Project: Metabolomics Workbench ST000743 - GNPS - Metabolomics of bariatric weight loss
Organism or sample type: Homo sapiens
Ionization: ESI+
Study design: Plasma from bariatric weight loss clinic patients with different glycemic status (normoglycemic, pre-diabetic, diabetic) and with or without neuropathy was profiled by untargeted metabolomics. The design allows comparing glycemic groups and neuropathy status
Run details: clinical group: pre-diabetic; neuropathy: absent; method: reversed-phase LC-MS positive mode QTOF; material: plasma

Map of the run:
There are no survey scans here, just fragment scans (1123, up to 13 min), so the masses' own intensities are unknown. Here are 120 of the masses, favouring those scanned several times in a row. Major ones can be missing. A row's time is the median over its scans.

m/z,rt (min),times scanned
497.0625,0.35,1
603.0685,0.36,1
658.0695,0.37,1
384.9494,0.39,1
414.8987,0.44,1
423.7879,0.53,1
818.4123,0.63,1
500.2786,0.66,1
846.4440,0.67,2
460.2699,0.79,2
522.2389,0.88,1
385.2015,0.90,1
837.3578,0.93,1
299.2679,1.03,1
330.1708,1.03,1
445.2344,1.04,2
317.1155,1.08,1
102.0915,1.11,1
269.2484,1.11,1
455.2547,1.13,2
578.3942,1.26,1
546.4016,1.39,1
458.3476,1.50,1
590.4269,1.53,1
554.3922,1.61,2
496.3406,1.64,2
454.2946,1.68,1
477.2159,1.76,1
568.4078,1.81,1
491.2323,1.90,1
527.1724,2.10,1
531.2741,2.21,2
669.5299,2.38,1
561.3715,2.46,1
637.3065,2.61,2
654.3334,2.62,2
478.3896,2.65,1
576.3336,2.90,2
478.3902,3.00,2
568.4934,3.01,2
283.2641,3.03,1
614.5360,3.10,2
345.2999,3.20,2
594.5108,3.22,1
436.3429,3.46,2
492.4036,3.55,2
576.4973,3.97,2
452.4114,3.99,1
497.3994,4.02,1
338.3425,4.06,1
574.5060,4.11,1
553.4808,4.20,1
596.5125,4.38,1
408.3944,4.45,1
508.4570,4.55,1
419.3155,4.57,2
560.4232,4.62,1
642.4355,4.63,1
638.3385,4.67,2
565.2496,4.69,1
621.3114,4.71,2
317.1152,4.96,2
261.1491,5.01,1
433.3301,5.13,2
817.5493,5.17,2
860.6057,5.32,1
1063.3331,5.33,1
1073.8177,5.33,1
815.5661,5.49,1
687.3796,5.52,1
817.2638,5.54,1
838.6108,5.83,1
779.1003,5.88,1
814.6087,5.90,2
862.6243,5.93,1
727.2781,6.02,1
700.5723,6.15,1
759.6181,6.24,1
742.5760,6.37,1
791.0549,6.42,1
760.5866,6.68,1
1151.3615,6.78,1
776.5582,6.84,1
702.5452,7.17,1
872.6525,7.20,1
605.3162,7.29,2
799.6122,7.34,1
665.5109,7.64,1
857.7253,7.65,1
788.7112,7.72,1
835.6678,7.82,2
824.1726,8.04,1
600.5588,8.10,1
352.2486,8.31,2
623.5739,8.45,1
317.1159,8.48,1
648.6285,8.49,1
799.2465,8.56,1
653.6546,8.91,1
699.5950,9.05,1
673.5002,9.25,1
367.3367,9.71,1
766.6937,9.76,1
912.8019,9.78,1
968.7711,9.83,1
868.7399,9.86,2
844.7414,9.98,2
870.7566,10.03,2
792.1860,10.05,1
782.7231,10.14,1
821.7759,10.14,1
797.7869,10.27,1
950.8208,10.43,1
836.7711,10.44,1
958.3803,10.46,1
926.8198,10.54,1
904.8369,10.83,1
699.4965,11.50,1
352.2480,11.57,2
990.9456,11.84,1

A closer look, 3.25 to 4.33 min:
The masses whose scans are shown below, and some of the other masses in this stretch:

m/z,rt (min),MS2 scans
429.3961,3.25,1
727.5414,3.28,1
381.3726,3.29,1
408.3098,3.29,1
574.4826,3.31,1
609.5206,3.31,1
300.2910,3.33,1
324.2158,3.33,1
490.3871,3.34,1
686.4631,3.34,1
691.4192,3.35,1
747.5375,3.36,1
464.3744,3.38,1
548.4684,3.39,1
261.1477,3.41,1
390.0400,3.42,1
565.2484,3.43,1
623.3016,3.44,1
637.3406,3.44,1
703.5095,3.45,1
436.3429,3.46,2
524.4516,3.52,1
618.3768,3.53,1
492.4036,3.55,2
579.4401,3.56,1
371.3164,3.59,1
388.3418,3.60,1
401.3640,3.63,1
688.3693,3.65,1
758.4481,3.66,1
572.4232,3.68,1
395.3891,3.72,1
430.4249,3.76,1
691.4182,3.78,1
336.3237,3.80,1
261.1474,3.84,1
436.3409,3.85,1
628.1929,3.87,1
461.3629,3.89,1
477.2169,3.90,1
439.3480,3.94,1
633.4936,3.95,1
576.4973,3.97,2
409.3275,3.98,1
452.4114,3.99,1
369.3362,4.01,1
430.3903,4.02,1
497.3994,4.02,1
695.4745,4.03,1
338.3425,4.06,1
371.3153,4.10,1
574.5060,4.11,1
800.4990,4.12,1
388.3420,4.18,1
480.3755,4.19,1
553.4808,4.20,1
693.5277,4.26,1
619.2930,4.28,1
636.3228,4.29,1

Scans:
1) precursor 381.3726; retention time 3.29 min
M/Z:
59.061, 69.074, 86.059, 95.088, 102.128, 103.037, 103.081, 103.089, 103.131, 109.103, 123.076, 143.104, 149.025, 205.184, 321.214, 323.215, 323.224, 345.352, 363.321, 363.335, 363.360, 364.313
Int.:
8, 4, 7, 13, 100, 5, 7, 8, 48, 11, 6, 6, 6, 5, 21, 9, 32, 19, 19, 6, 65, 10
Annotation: Tentative composition C25H49O2+.

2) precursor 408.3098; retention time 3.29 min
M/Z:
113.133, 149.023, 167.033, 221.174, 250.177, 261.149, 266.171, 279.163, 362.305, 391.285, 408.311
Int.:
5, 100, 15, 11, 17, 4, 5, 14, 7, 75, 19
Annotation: C24H42NO4+; most likely C24H38O4 as [M+NH4]+. No structure assigned. (p = 0.87).
Assigned peaks:
- 408.311 C24H42NO4+ precursor
- 391.285 C24H39O4+ loss of NH3
- 362.305 C23H40NO2+ loss of CH2O2
- 221.174 C11H25O4+
- 167.033 C8H7O4+
- 149.023 C8H5O3+
- 113.133 C8H17+

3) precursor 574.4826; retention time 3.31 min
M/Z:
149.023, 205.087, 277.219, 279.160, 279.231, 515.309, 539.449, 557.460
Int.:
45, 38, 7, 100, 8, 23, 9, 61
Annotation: Tentative composition C36H64NO4+. (p = 0.65).
Assigned peaks:
- 557.460 C36H61O4+ loss of NH3
- 539.449 C36H59O3+ loss of H2O + NH3
- 279.231 C18H31O2+
- 279.160 C16H23O4+
- 205.087 C12H13O3+
- 149.023 C8H5O3+

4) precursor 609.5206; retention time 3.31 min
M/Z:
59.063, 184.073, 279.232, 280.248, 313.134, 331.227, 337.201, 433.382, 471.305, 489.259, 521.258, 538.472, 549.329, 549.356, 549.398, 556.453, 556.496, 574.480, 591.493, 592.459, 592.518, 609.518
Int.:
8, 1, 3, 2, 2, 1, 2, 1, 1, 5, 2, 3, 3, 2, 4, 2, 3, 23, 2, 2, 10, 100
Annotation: Tentative composition C36H69N2O5+. (p = 0.59).
Assigned peaks:
- 609.518 C36H69N2O5+ precursor
- 592.518 C36H68N2O4+•
- 574.480 C36H64NO4+ loss of H2O + NH3
- 556.496 C33H66NO5+ loss of C3H3N
- 433.382 C27H49N2O2+
- 331.227 C21H31O3+
- 279.232 C18H31O2+

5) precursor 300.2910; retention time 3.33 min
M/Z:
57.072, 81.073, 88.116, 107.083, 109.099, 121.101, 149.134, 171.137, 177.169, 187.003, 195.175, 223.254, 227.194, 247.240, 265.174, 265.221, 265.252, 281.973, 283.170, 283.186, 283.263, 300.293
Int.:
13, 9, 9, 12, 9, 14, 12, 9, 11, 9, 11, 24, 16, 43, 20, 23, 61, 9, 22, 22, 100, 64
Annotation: Precursor loses NH3 to 283.263.

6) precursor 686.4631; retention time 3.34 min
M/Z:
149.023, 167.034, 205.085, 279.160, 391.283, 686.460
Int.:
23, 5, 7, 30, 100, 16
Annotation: Tentative composition C40H64NO8+. Another ion of the same compound would help confirm this. (p = 0.88).
Assigned peaks:
- 686.460 C40H64NO8+ precursor
- 391.283 C24H39O4+
- 279.160 C16H23O4+
- 205.085 C12H13O3+
- 167.034 C8H7O4+
- 149.023 C8H5O3+

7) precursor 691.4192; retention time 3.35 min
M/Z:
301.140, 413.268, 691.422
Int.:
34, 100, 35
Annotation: Tentative composition C40H60NaO8+. (p = 0.89).
Assigned peaks:
- 691.422 C40H60NaO8+ precursor
- 301.140 C16H22NaO4+

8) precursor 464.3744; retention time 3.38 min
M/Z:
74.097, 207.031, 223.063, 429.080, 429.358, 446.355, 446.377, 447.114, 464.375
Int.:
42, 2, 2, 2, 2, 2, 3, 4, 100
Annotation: Tentative composition C28H50NO4+. (p = 0.75). Likely class: Steroids and steroid derivatives. A better scan would help confirm this.
Assigned peaks:
- 464.375 C28H50NO4+ precursor
- 74.097 C4H12N+

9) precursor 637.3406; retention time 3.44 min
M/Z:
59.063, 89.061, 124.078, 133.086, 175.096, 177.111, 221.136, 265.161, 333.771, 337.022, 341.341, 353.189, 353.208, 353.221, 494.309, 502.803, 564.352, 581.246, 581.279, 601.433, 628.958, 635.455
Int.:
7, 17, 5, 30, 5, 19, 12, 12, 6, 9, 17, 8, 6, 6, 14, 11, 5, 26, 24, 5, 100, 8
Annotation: Precursor loses C4H8 to 581.279. Low-mass fragments fit 89.061 C4H9O2+. Often a marker: 89.061 (polyethylene glycol unit); isomers are possible.

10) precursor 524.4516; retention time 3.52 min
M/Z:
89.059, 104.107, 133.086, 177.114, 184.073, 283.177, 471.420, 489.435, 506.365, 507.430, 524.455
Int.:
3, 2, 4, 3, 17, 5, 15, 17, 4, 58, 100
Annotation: Tentative composition C28H62NO7+. A better scan would help confirm this.

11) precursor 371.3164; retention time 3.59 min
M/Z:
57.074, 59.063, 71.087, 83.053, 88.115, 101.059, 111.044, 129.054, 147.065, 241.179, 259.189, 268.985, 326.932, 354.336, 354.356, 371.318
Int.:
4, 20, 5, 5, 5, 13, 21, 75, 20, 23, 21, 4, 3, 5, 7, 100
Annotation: [M+H]+ of C22H42O4; best candidate, uncertain: Di(2-ethylhexyl) adipate, CCCCC(CC)COC(=O)CCCCC(=O)OCC(CC)CCCC. (p = 0.56).
Ranked candidates for C22H42O4 [M+H]+:
- 56% Di(2-ethylhexyl) adipate, CCCCC(CC)COC(=O)CCCCC(=O)OCC(CC)CCCC
- 12% Dioctyl adipate, CCCCCCCCOC(=O)CCCCC(=O)OCCCCCCCC
- 4% bis(6-methylheptyl) hexanedioate, CC(C)CCCCCOC(=O)CCCCC(=O)OCCCCCC(C)C
- 28% none of these
Assigned peaks:
- 371.318 C22H43O4+ precursor
- 259.189 C14H27O4+
- 241.179 C14H25O3+
- 147.065 C6H11O4+
- 129.054 C6H9O3+
- 111.044 C6H7O2+
- 101.059 C5H9O2+

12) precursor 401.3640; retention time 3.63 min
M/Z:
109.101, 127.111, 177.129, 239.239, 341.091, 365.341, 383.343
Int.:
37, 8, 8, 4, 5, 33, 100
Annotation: Composition C24H49O4+; not identified further. A better scan would help confirm this.

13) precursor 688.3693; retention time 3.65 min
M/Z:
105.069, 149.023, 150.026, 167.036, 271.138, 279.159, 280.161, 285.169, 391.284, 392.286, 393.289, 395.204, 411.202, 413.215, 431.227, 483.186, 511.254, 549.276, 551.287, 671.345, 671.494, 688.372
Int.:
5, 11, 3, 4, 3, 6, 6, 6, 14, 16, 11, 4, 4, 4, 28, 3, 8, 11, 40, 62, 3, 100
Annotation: Precursor loses NH3 to 671.345.

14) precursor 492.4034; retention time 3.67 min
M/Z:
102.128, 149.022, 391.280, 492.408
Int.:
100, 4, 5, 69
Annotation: Tentative composition C30H54NO4+. A better scan would help confirm this. (p = 0.72).
Assigned peaks:
- 492.408 C30H54NO4+ precursor
- 102.128 C6H16N+

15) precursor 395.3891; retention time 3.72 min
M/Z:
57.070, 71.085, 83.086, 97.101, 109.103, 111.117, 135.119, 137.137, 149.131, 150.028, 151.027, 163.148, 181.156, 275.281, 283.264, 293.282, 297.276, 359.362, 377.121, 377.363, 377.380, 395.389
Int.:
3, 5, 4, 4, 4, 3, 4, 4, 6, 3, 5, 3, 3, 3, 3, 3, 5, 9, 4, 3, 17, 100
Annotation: Tentative composition C26H51O2+.

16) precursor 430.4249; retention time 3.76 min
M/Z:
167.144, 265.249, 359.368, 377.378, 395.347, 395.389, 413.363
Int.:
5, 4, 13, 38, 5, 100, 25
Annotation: Ranked ion formulas (unconfirmed): C26H56NO3+, score 0.35. Precursor loses H2O + NH3 to 395.389.

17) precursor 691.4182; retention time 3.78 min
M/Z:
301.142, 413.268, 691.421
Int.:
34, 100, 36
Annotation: Tentative composition C40H60NaO8+. (p = 0.88)

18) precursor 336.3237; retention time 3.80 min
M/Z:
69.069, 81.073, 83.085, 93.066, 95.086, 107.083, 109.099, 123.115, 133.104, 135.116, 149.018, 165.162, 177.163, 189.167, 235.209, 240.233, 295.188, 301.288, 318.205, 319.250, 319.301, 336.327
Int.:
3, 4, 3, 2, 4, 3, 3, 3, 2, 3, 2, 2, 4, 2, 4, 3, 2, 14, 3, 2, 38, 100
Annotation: Precursor loses H2O + NH3 to 301.288. Low-mass fragments fit 95.086 C7H11+, 83.085 C6H11+, 69.069 C5H9+.

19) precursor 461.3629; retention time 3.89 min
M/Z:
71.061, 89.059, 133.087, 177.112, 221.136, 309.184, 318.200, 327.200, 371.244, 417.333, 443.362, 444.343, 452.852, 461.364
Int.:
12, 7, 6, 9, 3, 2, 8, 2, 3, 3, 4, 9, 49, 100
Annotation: Tentative composition C29H49O4+. The call may need more than this one scan.

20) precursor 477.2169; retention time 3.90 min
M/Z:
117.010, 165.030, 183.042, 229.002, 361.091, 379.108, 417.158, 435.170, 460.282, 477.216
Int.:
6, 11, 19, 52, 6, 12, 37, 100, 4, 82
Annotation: Tentative composition C22H39O7P2+. (p = 0.74).
Assigned peaks:
- 477.216 C22H39O7P2+ precursor
- 435.170 C19H33O7P2+ loss of C3H6
- 417.158 C19H31O6P2+ loss of C3H8O
- 379.108 C15H25O7P2+ loss of C7H14
- 229.002 C5H11O6P2+

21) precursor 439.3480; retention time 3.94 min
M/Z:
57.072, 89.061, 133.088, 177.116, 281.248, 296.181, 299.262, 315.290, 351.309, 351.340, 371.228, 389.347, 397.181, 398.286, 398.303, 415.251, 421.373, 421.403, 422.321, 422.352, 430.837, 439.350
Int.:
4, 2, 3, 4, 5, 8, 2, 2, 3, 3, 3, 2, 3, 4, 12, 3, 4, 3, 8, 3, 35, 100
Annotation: Precursor loses NH3 to 422.321. Low-mass fragments fit 89.061 C4H9O2+.

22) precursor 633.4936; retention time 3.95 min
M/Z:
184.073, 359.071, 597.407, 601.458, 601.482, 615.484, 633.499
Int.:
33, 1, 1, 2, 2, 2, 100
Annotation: Tentatively the lipid SM 29:1;O2 (C34H69N2O6P, [M+H]+). A better scan would help confirm this. (p = 0.70).
Assigned peaks:
- 633.499 C34H70N2O6P+ precursor
- 615.484 C34H68N2O5P+ loss of H2O
- 184.073 C5H15NO4P+

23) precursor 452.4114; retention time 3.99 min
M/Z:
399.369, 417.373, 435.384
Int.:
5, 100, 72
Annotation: C28H54NO3+; most likely C28H50O3 as [M+NH4]+. No structure assigned. (p = 0.76).
Ranked candidates for C28H50O3 [M+NH4]+:
- 40% 15-(5-nonylfuran-2-yl)pentadecanoic acid, CCCCCCCCCc1ccc(CCCCCCCCCCCCCCC(=O)O)o1
- 60% none of these
Assigned peaks:
- 435.384 C28H51O3+ loss of NH3
- 417.373 C28H49O2+ loss of H2O + NH3

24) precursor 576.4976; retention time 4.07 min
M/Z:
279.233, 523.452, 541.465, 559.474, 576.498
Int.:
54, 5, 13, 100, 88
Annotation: C36H66NO4+; most likely C36H62O4 as [M+NH4]+. No structure assigned. (p = 0.98).
Assigned peaks:
- 576.498 C36H66NO4+ precursor
- 559.474 C36H63O4+ loss of NH3
- 541.465 C36H61O3+ loss of H2O + NH3
- 523.452 C36H59O2+ loss of 2 H2O + NH3
- 279.233 C18H31O2+

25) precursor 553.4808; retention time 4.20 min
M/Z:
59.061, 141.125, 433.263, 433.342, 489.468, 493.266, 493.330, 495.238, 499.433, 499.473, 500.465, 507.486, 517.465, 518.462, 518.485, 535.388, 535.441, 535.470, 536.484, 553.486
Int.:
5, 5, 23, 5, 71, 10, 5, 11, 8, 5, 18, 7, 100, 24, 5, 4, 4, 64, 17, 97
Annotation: Ranked ion formulas (unconfirmed): C34H65O5+, score 0.70. If right, neutral C34H64O5, [M+H]+. If C34H65O5+: assigned product ions: 535.470 C34H63O4+, 517.465 C34H61O3+, 499.473 C31H63O4+, 489.468 C33H61O2+. Precursor loses H2O to 535.470.

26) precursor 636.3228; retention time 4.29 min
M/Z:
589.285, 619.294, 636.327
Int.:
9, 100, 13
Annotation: C27H51NNaO14+ fits the precursor's mass; [M+Na]+ of C27H51NO14. Structure not assigned.
Assigned peaks:
- 636.327 C27H51NNaO14+ precursor
- 619.294 C27H48NaO14+ loss of NH3
- 589.285 C26H46NaO13+ loss of CH5NO

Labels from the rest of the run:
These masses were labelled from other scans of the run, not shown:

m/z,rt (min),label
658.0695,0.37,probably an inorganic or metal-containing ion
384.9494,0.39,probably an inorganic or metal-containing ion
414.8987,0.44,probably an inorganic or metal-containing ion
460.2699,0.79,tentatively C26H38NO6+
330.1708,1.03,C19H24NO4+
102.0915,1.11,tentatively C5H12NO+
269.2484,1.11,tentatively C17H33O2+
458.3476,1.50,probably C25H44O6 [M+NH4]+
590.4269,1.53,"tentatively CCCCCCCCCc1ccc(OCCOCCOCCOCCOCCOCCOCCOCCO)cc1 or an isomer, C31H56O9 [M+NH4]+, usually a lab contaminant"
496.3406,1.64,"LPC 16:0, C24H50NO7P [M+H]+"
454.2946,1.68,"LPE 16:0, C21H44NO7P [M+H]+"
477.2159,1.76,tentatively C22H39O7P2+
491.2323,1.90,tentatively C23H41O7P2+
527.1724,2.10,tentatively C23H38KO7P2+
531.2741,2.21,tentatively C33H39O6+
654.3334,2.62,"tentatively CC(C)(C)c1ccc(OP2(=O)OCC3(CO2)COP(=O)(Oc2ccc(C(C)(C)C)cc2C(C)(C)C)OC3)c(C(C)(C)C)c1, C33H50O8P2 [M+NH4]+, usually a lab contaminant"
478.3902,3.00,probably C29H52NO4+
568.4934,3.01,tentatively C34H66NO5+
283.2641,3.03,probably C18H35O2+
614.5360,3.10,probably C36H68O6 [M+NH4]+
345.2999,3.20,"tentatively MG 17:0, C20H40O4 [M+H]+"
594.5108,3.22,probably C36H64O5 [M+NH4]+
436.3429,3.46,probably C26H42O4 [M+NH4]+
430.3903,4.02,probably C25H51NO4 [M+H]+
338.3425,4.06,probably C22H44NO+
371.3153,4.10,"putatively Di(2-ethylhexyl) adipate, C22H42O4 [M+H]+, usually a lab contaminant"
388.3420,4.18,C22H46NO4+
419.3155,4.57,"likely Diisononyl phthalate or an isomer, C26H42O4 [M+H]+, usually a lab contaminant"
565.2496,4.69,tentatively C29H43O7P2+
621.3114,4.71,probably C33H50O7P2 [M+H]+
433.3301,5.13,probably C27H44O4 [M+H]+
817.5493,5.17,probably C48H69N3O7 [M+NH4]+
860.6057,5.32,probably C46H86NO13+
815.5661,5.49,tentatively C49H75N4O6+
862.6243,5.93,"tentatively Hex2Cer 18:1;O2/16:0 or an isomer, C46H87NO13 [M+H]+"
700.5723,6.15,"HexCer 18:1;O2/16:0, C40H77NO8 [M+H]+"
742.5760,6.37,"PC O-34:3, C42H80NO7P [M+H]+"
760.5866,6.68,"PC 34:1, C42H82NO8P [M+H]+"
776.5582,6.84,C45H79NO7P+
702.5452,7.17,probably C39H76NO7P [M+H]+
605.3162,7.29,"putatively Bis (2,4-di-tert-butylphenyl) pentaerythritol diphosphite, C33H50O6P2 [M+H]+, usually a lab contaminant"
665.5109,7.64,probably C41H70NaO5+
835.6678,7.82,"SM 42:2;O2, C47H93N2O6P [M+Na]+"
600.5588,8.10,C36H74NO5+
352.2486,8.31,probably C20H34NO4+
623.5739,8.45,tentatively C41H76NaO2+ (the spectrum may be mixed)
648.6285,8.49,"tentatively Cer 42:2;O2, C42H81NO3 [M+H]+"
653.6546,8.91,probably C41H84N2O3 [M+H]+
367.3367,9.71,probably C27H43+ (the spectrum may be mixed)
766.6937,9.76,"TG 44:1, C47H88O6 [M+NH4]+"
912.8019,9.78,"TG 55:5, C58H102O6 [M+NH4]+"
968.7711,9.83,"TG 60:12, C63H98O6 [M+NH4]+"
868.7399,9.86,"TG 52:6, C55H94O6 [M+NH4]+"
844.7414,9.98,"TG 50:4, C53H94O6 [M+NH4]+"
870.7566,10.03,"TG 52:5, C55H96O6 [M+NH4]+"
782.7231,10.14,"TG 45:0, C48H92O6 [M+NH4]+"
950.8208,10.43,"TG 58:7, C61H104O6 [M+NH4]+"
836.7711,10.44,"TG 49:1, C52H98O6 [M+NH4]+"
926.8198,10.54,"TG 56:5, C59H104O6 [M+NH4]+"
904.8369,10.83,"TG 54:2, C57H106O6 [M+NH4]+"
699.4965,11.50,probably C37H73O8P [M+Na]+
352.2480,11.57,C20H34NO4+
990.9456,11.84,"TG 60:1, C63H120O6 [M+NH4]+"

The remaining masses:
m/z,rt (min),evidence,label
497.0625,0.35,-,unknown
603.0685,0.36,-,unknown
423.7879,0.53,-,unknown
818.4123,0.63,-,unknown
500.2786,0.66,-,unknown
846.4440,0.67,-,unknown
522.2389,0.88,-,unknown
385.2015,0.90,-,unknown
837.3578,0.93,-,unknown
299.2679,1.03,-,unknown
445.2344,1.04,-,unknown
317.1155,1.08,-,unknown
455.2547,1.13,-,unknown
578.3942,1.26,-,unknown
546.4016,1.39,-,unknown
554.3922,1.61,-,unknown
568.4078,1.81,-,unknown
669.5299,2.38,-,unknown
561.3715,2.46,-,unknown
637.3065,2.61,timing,"probably [M+H]+ of the molecule that gives 654.3334 (C33H50O8P2), usually a lab contaminant"
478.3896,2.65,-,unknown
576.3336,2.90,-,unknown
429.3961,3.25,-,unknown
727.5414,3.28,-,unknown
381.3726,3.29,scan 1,tentatively C25H49O2+
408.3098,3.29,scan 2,probably C24H38O4 [M+NH4]+
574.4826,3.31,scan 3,tentatively C36H64NO4+
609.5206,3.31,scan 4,tentatively C36H69N2O5+
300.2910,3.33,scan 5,unknown
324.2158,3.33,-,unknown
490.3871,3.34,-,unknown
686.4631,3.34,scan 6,tentatively C40H64NO8+
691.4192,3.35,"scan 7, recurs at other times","tentatively C40H60NaO8+ (perhaps background, or a peak's tail)"
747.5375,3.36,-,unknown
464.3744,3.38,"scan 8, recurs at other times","tentatively C28H50NO4+ (perhaps background, or a peak's tail)"
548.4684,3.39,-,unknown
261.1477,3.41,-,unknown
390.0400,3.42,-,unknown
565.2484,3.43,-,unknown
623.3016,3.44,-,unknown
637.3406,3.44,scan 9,unknown
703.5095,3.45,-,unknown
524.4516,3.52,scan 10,tentatively C28H62NO7+
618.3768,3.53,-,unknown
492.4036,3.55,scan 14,tentatively C30H54NO4+
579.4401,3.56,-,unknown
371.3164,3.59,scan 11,"tentatively Di(2-ethylhexyl) adipate, C22H42O4 [M+H]+, usually a lab contaminant"
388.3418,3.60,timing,"probably [M+NH4]+ of the molecule that gives 371.3164 (tentatively Di(2-ethylhexyl) adipate), usually a lab contaminant"
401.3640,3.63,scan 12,probably C24H49O4+
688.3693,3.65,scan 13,unknown
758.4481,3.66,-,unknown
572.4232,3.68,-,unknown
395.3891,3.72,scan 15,tentatively C26H51O2+
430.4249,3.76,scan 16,unknown
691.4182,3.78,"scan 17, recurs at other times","tentatively C40H60NaO8+ (perhaps background, or a peak's tail)"
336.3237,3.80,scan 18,unknown
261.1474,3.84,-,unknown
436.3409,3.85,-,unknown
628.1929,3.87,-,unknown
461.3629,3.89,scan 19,tentatively C29H49O4+
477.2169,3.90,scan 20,tentatively C22H39O7P2+
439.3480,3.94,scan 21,unknown
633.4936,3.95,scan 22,"tentatively SM 29:1;O2, C34H69N2O6P [M+H]+"
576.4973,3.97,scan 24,probably C36H62O4 [M+NH4]+
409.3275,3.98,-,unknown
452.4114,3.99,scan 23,probably C28H50O3 [M+NH4]+
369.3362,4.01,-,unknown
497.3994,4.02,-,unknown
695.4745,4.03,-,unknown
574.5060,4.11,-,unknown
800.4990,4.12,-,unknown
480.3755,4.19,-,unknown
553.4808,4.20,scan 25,unknown
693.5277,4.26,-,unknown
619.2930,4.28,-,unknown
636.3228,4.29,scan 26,probably C27H51NO14 [M+Na]+
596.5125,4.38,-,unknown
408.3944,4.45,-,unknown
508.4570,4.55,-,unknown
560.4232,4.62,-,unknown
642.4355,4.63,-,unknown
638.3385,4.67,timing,probably [M+NH4]+ of the molecule that gives 621.3114 (C33H50O7P2)
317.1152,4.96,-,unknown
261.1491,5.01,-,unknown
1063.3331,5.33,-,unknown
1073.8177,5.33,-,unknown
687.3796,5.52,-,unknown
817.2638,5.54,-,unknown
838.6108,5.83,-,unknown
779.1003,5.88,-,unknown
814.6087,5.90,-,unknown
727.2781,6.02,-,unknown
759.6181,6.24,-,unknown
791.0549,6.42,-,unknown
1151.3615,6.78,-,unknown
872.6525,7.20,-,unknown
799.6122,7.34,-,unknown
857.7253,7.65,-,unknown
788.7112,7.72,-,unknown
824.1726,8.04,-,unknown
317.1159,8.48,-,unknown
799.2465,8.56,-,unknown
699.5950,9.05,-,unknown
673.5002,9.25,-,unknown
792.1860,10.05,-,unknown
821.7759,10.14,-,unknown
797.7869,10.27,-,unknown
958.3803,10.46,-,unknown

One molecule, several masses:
- At 2.62 min, 2 masses probably come from one molecule, tentatively CC(C)(C)c1ccc(OP2(=O)OCC3(CO2)COP(=O)(Oc2ccc(C(C)(C)C)cc2C(C)(C)C)OC3)c(C(C)(C)C)c1 (C33H50O8P2), usually a lab contaminant: 654.3334 [M+NH4]+ and 637.3065 [M+H]+.
- At 3.59 min, 2 masses probably come from one molecule, tentatively Di(2-ethylhexyl) adipate (C22H42O4), usually a lab contaminant: 371.3164 [M+H]+ and 388.3418 [M+NH4]+.
- At 4.71 min, 2 masses probably come from one molecule, C33H50O7P2: 621.3114 [M+H]+ and 638.3385 [M+NH4]+.